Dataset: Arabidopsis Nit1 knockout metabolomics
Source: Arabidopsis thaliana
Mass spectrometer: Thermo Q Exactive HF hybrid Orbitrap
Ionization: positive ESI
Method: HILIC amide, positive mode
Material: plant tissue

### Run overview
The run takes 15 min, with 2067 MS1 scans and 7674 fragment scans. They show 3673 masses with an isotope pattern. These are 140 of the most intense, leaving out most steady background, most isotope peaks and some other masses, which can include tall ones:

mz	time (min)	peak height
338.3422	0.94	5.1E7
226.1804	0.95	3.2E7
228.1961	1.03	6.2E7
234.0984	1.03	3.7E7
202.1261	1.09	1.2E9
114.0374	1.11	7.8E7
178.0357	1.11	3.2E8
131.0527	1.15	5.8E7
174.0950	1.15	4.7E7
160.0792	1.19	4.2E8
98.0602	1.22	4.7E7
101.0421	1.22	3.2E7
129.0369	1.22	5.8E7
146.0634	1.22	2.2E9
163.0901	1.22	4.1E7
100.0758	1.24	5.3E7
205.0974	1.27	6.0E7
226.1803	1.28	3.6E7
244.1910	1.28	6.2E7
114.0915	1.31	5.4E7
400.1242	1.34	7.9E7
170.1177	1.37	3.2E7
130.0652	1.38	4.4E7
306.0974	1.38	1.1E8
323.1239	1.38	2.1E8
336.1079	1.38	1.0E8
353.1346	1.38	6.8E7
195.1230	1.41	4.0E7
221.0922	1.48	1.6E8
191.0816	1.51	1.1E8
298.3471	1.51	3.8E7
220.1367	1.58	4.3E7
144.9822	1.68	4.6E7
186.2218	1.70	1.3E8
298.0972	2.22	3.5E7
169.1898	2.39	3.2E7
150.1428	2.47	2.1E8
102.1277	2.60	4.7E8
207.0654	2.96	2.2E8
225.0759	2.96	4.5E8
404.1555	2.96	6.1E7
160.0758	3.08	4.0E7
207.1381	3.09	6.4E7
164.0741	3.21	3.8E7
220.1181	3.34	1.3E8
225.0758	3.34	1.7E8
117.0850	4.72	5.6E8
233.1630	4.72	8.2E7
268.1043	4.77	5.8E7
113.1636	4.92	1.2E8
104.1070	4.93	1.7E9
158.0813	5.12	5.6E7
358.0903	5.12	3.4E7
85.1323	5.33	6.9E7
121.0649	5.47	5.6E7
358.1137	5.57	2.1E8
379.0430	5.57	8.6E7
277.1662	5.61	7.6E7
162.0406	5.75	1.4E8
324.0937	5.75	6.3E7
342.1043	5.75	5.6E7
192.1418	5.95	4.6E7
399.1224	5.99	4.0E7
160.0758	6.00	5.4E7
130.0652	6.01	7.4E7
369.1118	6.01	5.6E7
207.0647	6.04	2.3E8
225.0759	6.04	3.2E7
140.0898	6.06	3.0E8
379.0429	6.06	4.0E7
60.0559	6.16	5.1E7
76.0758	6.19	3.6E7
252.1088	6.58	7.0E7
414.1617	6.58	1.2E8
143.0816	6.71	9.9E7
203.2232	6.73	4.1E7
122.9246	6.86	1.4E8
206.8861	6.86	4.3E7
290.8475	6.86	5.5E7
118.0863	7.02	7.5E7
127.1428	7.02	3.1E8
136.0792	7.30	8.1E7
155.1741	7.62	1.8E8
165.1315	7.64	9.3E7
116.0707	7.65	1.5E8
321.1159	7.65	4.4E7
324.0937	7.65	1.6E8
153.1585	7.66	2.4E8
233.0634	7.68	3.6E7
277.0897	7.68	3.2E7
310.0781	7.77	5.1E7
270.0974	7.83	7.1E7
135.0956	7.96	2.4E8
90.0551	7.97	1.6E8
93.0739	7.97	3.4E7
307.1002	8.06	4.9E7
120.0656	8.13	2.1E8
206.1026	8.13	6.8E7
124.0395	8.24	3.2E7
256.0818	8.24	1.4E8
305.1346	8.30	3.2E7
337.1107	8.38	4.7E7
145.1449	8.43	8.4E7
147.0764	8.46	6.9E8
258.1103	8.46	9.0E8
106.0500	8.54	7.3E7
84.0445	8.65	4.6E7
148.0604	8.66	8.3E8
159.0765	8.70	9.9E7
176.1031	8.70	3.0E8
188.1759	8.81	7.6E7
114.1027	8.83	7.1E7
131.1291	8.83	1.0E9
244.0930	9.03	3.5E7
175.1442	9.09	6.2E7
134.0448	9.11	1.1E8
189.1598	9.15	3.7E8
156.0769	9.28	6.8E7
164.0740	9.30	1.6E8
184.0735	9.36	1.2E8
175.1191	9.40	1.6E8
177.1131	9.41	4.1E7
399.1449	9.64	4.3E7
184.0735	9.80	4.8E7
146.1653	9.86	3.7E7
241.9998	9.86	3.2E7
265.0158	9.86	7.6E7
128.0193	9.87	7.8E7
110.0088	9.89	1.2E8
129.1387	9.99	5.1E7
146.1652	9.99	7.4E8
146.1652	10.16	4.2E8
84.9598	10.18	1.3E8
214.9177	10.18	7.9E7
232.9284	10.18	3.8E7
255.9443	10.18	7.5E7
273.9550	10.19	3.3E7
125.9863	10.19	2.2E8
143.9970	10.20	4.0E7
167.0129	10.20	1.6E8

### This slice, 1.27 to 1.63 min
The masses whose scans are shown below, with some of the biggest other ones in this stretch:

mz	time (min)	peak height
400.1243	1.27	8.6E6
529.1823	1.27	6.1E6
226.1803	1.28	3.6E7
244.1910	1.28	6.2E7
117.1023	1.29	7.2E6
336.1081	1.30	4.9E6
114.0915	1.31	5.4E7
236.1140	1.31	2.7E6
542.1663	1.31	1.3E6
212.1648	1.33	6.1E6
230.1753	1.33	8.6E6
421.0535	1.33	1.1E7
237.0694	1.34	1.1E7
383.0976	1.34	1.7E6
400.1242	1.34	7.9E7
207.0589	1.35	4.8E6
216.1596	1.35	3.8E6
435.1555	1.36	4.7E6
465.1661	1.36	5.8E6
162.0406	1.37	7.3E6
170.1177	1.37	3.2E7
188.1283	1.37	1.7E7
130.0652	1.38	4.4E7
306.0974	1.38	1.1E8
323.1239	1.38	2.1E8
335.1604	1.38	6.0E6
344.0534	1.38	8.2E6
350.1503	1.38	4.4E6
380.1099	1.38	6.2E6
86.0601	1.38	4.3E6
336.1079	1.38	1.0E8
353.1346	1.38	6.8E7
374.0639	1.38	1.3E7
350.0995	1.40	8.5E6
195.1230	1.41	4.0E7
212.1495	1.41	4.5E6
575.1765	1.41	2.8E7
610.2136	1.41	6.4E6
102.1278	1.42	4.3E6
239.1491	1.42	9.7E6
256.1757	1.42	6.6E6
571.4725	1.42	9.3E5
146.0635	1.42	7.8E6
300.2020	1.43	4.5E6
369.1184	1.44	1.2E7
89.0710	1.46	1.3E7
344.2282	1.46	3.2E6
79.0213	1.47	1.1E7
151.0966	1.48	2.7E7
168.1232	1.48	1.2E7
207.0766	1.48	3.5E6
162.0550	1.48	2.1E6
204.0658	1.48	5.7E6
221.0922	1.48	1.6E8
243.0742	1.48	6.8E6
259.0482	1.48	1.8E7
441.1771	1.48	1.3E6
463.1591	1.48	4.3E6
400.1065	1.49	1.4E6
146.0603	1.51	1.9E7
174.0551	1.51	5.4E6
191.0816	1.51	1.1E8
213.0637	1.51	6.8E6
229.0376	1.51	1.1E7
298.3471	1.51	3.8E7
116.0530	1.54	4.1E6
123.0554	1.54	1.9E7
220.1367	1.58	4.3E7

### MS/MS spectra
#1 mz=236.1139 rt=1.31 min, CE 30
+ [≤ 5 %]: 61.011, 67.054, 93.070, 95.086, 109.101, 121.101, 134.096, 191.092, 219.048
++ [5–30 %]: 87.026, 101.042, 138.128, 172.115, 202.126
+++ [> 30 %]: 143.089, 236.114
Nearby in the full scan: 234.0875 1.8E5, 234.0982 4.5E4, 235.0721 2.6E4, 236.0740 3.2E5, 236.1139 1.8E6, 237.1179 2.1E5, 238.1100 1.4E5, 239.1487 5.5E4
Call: Assigned ions: 202.126 C10H20NOS+, 143.089 C8H15S+. Likely formula C10H21NOS2 ([M+H]+, ion C10H22NOS2+).
Ranked candidates for C10H21NOS2 [M+H]+: 9-[(methylthio)nonyl]thiohydroximic acid, CSCCCCCCCCC(S)=NO (0.07) | C[S+]([O-])CCCCCCCCNC=S (in silico) (0.04) | none of these (0.89)

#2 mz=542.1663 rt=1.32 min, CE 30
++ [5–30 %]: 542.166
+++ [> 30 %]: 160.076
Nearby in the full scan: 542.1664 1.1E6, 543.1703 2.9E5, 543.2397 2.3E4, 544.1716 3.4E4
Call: Ion C27H28NO11+; neutral C27H27NO11, RDBE 15; structure open.

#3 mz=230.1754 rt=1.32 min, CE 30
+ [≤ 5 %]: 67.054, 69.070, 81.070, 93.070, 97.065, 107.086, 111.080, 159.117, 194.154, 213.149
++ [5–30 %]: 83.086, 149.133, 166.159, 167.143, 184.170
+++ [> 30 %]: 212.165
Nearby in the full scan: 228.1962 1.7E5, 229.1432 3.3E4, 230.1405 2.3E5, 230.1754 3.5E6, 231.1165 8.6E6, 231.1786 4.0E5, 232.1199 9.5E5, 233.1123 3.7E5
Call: Likely formula C12H23NO3 ([M+H]+, ion C12H24NO3+). Likely class: Fatty Acyls.
Ranked candidates for C12H23NO3 [M+H]+: 12-amino-12-oxododecanoic acid, NC(=O)CCCCCCCCCCC(=O)O (in silico) (0.21) | none of these (0.79)

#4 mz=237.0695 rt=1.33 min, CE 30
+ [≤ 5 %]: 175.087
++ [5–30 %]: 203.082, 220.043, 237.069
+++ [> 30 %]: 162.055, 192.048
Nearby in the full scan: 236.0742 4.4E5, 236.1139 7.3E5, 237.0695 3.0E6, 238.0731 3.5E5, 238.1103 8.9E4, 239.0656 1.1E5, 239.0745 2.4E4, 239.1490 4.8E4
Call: Assigned ions: 220.043 C11H10NO2S+, 203.082 C11H11N2O2+, 192.048 C10H10NOS+, 162.055 C9H8NO2+. Likely formula C11H12N2O2S ([M+H]+, ion C11H13N2O2S+).

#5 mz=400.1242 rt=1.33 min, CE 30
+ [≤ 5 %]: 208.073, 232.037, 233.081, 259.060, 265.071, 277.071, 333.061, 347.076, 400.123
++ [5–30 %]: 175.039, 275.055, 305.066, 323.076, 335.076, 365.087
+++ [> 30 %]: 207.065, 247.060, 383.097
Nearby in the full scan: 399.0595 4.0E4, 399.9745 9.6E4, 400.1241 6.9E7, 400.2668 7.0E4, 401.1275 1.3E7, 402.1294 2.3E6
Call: Likely formula C17H18O10 ([M+NH4]+, ion C17H22NO10+).

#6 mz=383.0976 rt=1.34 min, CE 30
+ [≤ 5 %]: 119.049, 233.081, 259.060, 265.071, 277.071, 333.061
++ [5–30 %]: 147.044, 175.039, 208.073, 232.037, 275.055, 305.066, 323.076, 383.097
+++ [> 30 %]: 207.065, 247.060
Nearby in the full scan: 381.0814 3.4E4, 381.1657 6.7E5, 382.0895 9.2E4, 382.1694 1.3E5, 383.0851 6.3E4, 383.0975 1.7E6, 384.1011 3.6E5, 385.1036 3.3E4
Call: Elutes with scan 5, and together they fit one molecule, C17H18O10, as [M+NH4]+ there and [M+H]+ here. The ion is then C17H19O10+.

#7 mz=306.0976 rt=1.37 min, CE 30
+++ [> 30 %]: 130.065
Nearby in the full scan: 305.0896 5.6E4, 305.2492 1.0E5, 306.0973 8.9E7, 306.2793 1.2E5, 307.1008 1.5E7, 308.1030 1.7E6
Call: Mass differences fit C6H8O6 to 130.065. The ion is C15H16NO6+. This ion alone may not settle the call.

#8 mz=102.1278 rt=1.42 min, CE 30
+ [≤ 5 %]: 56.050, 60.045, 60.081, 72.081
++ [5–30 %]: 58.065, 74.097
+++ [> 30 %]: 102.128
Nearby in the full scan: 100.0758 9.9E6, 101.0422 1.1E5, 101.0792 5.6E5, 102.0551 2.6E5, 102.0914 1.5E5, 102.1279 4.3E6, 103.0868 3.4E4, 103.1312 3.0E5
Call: The ion is C6H16N+. Likely class: Organonitrogen compounds.

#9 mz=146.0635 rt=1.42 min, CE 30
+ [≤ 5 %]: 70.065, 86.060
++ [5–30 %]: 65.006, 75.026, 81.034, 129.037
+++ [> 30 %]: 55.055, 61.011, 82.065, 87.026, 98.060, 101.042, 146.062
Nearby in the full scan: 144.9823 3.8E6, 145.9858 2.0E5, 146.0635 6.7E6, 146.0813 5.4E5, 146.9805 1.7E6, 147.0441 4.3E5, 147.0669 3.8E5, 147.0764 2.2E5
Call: Peaks explained: 101.042 C5H9S+, 61.011 C2H5S+, 55.055 C4H7+. The ion is C6H12NOS+. Likely class: Sulfoxides.

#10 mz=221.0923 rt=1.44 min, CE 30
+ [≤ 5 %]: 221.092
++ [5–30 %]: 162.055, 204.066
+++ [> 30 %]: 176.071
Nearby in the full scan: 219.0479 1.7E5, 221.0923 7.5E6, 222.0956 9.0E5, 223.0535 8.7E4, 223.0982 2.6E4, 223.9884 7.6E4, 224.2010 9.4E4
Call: Likely formula C11H12N2O3 ([M+H]+, ion C11H13N2O3+).
Ranked candidates for C11H12N2O3 [M+H]+: 5-hydroxy-l-tryptophan, NC(Cc1c[nH]c2ccc(O)cc12)C(=O)O (0.24) | 2-(5-methoxy-2-oxo-1,3-dihydroindol-3-yl)acetamide, COc1ccc2c(c1)C(CC(N)=O)C(=O)N2 (0.05) | 2-(6-hydroxy-5-methoxy-1H-indol-3-yl)acetamide, COc1cc2c(CC(N)=O)c[nH]c2cc1O (0.05) | none of these (0.66)

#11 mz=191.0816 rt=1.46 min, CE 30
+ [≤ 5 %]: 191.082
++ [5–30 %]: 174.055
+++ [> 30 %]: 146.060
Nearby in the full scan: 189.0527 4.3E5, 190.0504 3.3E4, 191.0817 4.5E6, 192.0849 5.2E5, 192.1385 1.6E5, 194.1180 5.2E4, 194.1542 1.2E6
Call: Fragment formulas: 174.055 C10H8NO2+, 146.060 C9H8NO+. The ion is C10H11N2O2+. Likely class: Indoles and derivatives.

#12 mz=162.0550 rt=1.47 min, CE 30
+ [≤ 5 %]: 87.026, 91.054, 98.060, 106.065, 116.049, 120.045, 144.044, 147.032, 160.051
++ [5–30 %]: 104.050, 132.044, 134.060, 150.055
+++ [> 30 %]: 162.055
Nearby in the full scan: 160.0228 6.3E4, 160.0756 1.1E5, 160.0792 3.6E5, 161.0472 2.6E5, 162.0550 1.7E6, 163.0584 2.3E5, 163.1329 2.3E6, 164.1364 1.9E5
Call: Fragment formulas: 144.044 C9H6NO+, 134.060 C8H8NO+, 132.044 C8H6NO+, 106.065 C7H8N+, 104.050 C7H6N+, 91.054 C7H7+. The ion is C9H8NO2+.

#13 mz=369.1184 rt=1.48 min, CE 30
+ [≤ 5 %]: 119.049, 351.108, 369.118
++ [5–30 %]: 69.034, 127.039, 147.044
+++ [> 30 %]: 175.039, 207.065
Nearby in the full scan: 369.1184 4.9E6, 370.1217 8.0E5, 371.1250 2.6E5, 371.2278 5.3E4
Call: Fragment formulas: 207.065 C11H11O4+, 175.039 C10H7O3+, 147.044 C9H7O2+, 127.039 C6H7O3+, 119.049 C8H7O+, 69.034 C4H5O+. The ion is C17H21O9+. Likely class: Cinnamic acids and derivatives.

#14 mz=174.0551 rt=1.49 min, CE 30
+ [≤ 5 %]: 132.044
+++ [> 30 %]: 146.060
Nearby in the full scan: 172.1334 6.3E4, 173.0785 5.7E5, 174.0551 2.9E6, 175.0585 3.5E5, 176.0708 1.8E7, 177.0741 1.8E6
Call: Appears at about the same time as scan 11, and together they fit one molecule, C10H10N2O2, as [M+H]+ there and [M+H-NH3]+ here. That would make the ion C10H8NO2+.

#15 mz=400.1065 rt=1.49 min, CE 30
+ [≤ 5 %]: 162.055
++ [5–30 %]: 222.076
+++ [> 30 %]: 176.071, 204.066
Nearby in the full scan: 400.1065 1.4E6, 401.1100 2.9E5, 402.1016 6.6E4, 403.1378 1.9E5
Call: Tentative composition C17H22NO8S+.

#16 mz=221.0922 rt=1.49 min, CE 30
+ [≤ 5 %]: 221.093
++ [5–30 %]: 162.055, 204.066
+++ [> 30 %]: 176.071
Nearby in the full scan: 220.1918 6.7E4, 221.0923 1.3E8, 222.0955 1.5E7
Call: Assigned ions: 204.066 C11H10NO3+, 176.071 C10H10NO2+. Likely formula C11H12N2O3 ([M+H]+, ion C11H13N2O3+).
Ranked candidates for C11H12N2O3 [M+H]+: 5-hydroxy-l-tryptophan, NC(Cc1c[nH]c2ccc(O)cc12)C(=O)O (0.24) | 2-(5-methoxy-2-oxo-1,3-dihydroindol-3-yl)acetamide, COc1ccc2c(c1)C(CC(N)=O)C(=O)N2 (0.05) | 2-(6-hydroxy-5-methoxy-1H-indol-3-yl)acetamide, COc1cc2c(CC(N)=O)c[nH]c2cc1O (0.05) | none of these (0.66)

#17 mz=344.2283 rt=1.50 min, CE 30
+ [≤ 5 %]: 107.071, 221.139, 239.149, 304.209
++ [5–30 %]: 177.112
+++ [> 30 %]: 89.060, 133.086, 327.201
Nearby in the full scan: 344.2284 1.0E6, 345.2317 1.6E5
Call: Assigned product ions: 327.201 C14H31O8+, 133.086 C6H13O3+, 89.060 C4H9O2+. heptaethylene glycol, OCCOCCOCCOCCOCCOCCOCCO; C14H30O8, [M+NH4]+. No standard was run. Likely class: Organooxygen compounds.
Ranked candidates for C14H30O8 [M+NH4]+: heptaethylene glycol, OCCOCCOCCOCCOCCOCCOCCO (0.96) | none of these (0.04)

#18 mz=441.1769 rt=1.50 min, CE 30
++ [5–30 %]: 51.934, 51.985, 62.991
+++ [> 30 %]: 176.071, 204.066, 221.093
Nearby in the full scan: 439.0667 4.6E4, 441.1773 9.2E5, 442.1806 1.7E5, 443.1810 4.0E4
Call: Elutes with scan 10, and the two masses fit one molecule, C11H12N2O3, as [M+H]+ there and [2M+H]+ here. That would make the ion C22H25N4O6+.

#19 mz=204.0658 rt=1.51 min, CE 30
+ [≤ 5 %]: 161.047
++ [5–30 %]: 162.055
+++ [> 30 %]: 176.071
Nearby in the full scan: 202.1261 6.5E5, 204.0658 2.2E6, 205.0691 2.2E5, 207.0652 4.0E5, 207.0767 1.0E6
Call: Elutes with scan 10, and together they fit one molecule, C11H12N2O3, as [M+H]+ there and [M+H-NH3]+ here. That would make the ion C11H10NO3+.

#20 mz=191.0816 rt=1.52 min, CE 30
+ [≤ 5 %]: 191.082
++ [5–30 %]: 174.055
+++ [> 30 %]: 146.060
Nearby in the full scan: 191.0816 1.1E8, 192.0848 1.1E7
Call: The ion is C10H11N2O2+. Likely class: Indoles and derivatives.

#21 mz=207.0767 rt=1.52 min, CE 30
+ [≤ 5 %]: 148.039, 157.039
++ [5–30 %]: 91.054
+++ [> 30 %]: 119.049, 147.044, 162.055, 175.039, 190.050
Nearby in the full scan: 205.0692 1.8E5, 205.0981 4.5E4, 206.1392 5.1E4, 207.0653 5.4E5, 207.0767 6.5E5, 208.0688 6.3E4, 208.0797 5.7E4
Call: Likely formula C10H10N2O3 ([M+H]+, ion C10H11N2O3+).
Ranked candidates for C10H10N2O3 [M+H]+: 2-amino-2-(5-hydroxy-1H-indol-3-yl)acetic acid, NC(C(=O)O)c1c[nH]c2ccc(O)cc12 (0.06) | Caroxazone, NC(=O)CN1Cc2ccccc2OC1=O (0.04) | none of these (0.90)

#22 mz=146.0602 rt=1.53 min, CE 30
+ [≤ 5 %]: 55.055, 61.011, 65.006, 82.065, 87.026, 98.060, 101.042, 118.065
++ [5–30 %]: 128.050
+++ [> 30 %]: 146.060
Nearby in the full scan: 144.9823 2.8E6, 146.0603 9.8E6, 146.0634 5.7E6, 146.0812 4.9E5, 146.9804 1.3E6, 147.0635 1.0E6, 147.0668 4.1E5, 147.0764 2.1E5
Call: Comes out with scan 11, which has this ion among its fragments, so it may be a piece broken off in the ion source. From this scan alone: The ion is C9H8NO+.

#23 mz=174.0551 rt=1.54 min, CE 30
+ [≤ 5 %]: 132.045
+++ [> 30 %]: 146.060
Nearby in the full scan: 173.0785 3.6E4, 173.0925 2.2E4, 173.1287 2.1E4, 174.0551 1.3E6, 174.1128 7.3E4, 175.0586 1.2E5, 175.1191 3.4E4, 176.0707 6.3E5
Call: Elutes with scan 11, and the two masses fit one molecule, C10H10N2O2, as [M+H]+ there and [M+H-NH3]+ here. That would make the ion C10H8NO2+.

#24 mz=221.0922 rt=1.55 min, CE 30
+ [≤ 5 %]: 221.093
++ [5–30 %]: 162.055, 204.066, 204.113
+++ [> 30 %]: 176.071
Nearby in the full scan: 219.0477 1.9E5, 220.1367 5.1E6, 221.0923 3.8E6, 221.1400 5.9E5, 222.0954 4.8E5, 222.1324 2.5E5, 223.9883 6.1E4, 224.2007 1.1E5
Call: Assigned ions: 204.066 C11H10NO3+, 176.071 C10H10NO2+, 162.055 C9H8NO2+. The ion is C11H13N2O3+.

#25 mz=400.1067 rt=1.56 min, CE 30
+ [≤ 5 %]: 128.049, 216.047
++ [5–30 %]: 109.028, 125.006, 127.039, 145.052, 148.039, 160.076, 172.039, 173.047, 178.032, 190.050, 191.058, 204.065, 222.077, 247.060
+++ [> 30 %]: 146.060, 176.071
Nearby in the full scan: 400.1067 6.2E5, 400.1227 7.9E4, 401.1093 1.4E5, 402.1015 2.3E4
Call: Fragments: 176.071 C10H10NO2+, 146.060 C9H8NO+. Tentative composition C17H22NO8S+.

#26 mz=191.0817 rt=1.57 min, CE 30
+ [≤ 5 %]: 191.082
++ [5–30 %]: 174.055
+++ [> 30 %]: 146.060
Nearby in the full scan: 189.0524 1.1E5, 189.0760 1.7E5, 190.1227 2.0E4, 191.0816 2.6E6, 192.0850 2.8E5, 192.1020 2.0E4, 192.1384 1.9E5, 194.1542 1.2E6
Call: The ion is C10H11N2O2+. Likely class: Indoles and derivatives.

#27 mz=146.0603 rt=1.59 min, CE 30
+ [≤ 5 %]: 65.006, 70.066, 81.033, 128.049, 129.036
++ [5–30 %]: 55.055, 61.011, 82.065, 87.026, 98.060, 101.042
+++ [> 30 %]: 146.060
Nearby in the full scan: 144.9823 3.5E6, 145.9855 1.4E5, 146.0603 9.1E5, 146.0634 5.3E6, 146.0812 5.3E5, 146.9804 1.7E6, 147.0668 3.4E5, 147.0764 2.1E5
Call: Appears at about the same time as scan 11, whose fragments include this mass, so it may be a piece formed before the scan. Going by this scan only: Mass differences fit H2O to 128.049. The ion is C9H8NO+. The spectrum may be mixed.

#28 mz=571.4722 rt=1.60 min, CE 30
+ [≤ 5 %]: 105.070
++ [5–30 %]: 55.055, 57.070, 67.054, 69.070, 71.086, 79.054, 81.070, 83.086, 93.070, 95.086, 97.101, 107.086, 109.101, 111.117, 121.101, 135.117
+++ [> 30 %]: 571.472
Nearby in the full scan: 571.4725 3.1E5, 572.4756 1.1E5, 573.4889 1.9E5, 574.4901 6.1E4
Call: The ion is C37H63O4+. Likely class: Glycerolipids.

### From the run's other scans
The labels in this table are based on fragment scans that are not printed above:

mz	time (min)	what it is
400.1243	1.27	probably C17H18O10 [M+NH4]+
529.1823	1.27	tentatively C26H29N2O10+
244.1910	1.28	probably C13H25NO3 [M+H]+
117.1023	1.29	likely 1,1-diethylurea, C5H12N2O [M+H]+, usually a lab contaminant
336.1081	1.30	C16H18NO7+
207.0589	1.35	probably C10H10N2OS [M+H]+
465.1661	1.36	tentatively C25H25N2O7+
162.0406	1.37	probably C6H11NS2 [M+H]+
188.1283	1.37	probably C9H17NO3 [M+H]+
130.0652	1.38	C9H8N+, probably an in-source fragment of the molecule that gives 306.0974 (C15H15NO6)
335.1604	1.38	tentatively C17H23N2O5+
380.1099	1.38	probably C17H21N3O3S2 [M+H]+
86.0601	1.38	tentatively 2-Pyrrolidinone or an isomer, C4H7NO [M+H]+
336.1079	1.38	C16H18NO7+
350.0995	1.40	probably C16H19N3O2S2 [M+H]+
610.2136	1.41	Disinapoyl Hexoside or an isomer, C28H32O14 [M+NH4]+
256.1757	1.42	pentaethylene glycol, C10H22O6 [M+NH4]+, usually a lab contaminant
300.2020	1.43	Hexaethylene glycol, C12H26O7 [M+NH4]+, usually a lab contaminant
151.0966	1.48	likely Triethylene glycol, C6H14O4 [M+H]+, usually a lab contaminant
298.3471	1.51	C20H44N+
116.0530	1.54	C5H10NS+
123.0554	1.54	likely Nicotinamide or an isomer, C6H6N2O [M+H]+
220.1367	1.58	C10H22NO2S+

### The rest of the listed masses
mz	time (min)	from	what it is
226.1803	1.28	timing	probably [M+H-H2O]+ of the molecule that gives 244.1910 (C13H25NO3)
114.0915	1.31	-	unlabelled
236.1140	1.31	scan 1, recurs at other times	probably C10H21NOS2 [M+H]+ (perhaps background, or a peak's tail)
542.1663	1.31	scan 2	C27H28NO11+
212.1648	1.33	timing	probably [M+H-H2O]+ of the molecule that gives 230.1753 (C12H23NO3)
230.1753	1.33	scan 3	probably C12H23NO3 [M+H]+
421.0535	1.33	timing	probably [M+K]+ of the molecule that gives 400.1242 (C17H18O10)
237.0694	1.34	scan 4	probably C11H12N2O2S [M+H]+
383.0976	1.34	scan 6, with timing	probably [M+H]+ of the molecule that gives 400.1242 (C17H18O10)
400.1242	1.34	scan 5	probably C17H18O10 [M+NH4]+
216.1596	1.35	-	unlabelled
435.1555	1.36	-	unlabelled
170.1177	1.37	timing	probably [M+H-H2O]+ of the molecule that gives 188.1283 (C9H17NO3)
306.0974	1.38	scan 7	probably C15H16NO6+, which with 323.1239, 344.0534 and 130.0652 fits [M+H]+ of C15H15NO6
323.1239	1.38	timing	probably [M+NH4]+ of the molecule that gives 306.0974 (C15H15NO6)
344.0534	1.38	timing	probably [M+K]+ of the molecule that gives 306.0974 (C15H15NO6)
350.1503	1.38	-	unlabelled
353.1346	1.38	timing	probably [M+NH4]+ of the molecule that gives 336.1079 (C16H17NO7)
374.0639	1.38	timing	probably [M+K]+ of the molecule that gives 336.1079 (C16H17NO7)
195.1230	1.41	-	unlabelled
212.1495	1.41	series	probably a PEG-type polymer or detergent, in a series with steps of C2H4O
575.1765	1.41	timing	probably [M+H-H2O]+ of the molecule that gives 610.2136 (Disinapoyl Hexoside or an isomer)
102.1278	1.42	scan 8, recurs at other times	C6H16N+ (perhaps background, or a peak's tail)
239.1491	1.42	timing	probably [M+H]+ of the molecule that gives 256.1757 (pentaethylene glycol), usually a lab contaminant
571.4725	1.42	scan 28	C37H63O4+
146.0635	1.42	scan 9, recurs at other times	C6H12NOS+ (perhaps background, or a peak's tail)
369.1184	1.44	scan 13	C17H21O9+
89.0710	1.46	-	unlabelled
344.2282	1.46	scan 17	heptaethylene glycol, C14H30O8 [M+NH4]+, usually a lab contaminant
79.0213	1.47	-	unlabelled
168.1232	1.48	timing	probably [M+NH4]+ of the molecule that gives 151.0966 (likely Triethylene glycol), usually a lab contaminant
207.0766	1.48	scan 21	probably C10H10N2O3 [M+H]+
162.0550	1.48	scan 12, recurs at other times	C9H8NO2+ (perhaps background, or a peak's tail)
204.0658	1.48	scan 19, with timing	probably [M+H-NH3]+ of the molecule that gives 221.0922 (C11H12N2O3)
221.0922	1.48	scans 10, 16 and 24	probably C11H12N2O3 [M+H]+
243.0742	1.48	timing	probably [M+Na]+ of the molecule that gives 221.0922 (C11H12N2O3)
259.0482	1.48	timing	probably [M+K]+ of the molecule that gives 221.0922 (C11H12N2O3)
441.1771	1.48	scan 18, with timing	probably [2M+H]+ of the molecule that gives 221.0922 (C11H12N2O3)
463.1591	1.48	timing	probably [2M+Na]+ of the molecule that gives 221.0922 (C11H12N2O3)
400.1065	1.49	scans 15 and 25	tentatively C17H22NO8S+
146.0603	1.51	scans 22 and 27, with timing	C9H8NO+, probably an in-source fragment of the molecule that gives 191.0816 (C10H10N2O2)
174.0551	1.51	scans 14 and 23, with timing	probably [M+H-NH3]+ of the molecule that gives 191.0816 (C10H10N2O2)
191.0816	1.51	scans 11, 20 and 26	C10H11N2O2+, which with 213.0637, 229.0376, 174.0551 and 146.0603 fits [M+H]+ of C10H10N2O2
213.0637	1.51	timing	probably [M+Na]+ of the molecule that gives 191.0816 (C10H10N2O2)
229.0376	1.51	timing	probably [M+K]+ of the molecule that gives 191.0816 (C10H10N2O2)

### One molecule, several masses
- At 1.28 min, 2 masses probably come from one molecule, C13H25NO3: 244.1910 [M+H]+ and 226.1803 [M+H-H2O]+.
- At 1.33 min, 2 masses probably come from one molecule, C12H23NO3: 230.1753 [M+H]+ and 212.1648 [M+H-H2O]+.
- At 1.34 min, 3 masses probably come from one molecule, C17H18O10: 400.1242 [M+NH4]+, 383.0976 [M+H]+ and 421.0535 [M+K]+.
- At 1.37 min, 2 masses probably come from one molecule, C9H17NO3: 188.1283 [M+H]+ and 170.1177 [M+H-H2O]+.
- At 1.38 min, 4 masses probably come from one molecule, C15H15NO6: 306.0974 [M+H]+, 323.1239 [M+NH4]+, 344.0534 [M+K]+ and 130.0652 fragment.
- At 1.38 min, 3 masses probably come from one molecule, C16H17NO7: 336.1079 [M+H]+, 353.1346 [M+NH4]+ and 374.0639 [M+K]+.
- At 1.41 min, 2 masses probably come from one molecule, Disinapoyl Hexoside or an isomer (C28H32O14): 610.2136 [M+NH4]+ and 575.1765 [M+H-H2O]+.
- At 1.42 min, 2 masses probably come from one molecule, pentaethylene glycol (C10H22O6), usually a lab contaminant: 256.1757 [M+NH4]+ and 239.1491 [M+H]+.
- At 1.48 min, 2 masses probably come from one molecule, likely Triethylene glycol (C6H14O4), usually a lab contaminant: 151.0966 [M+H]+ and 168.1232 [M+NH4]+.
- At 1.48 min, 6 masses probably come from one molecule, C11H12N2O3: 221.0922 [M+H]+, 243.0742 [M+Na]+, 259.0482 [M+K]+, 441.1771 [2M+H]+, 463.1591 [2M+Na]+ and 204.0658 [M+H-NH3]+.
- At 1.51 min, 5 masses probably come from one molecule, C10H10N2O2: 191.0816 [M+H]+, 213.0637 [M+Na]+, 229.0376 [M+K]+, 174.0551 [M+H-NH3]+ and 146.0603 fragment.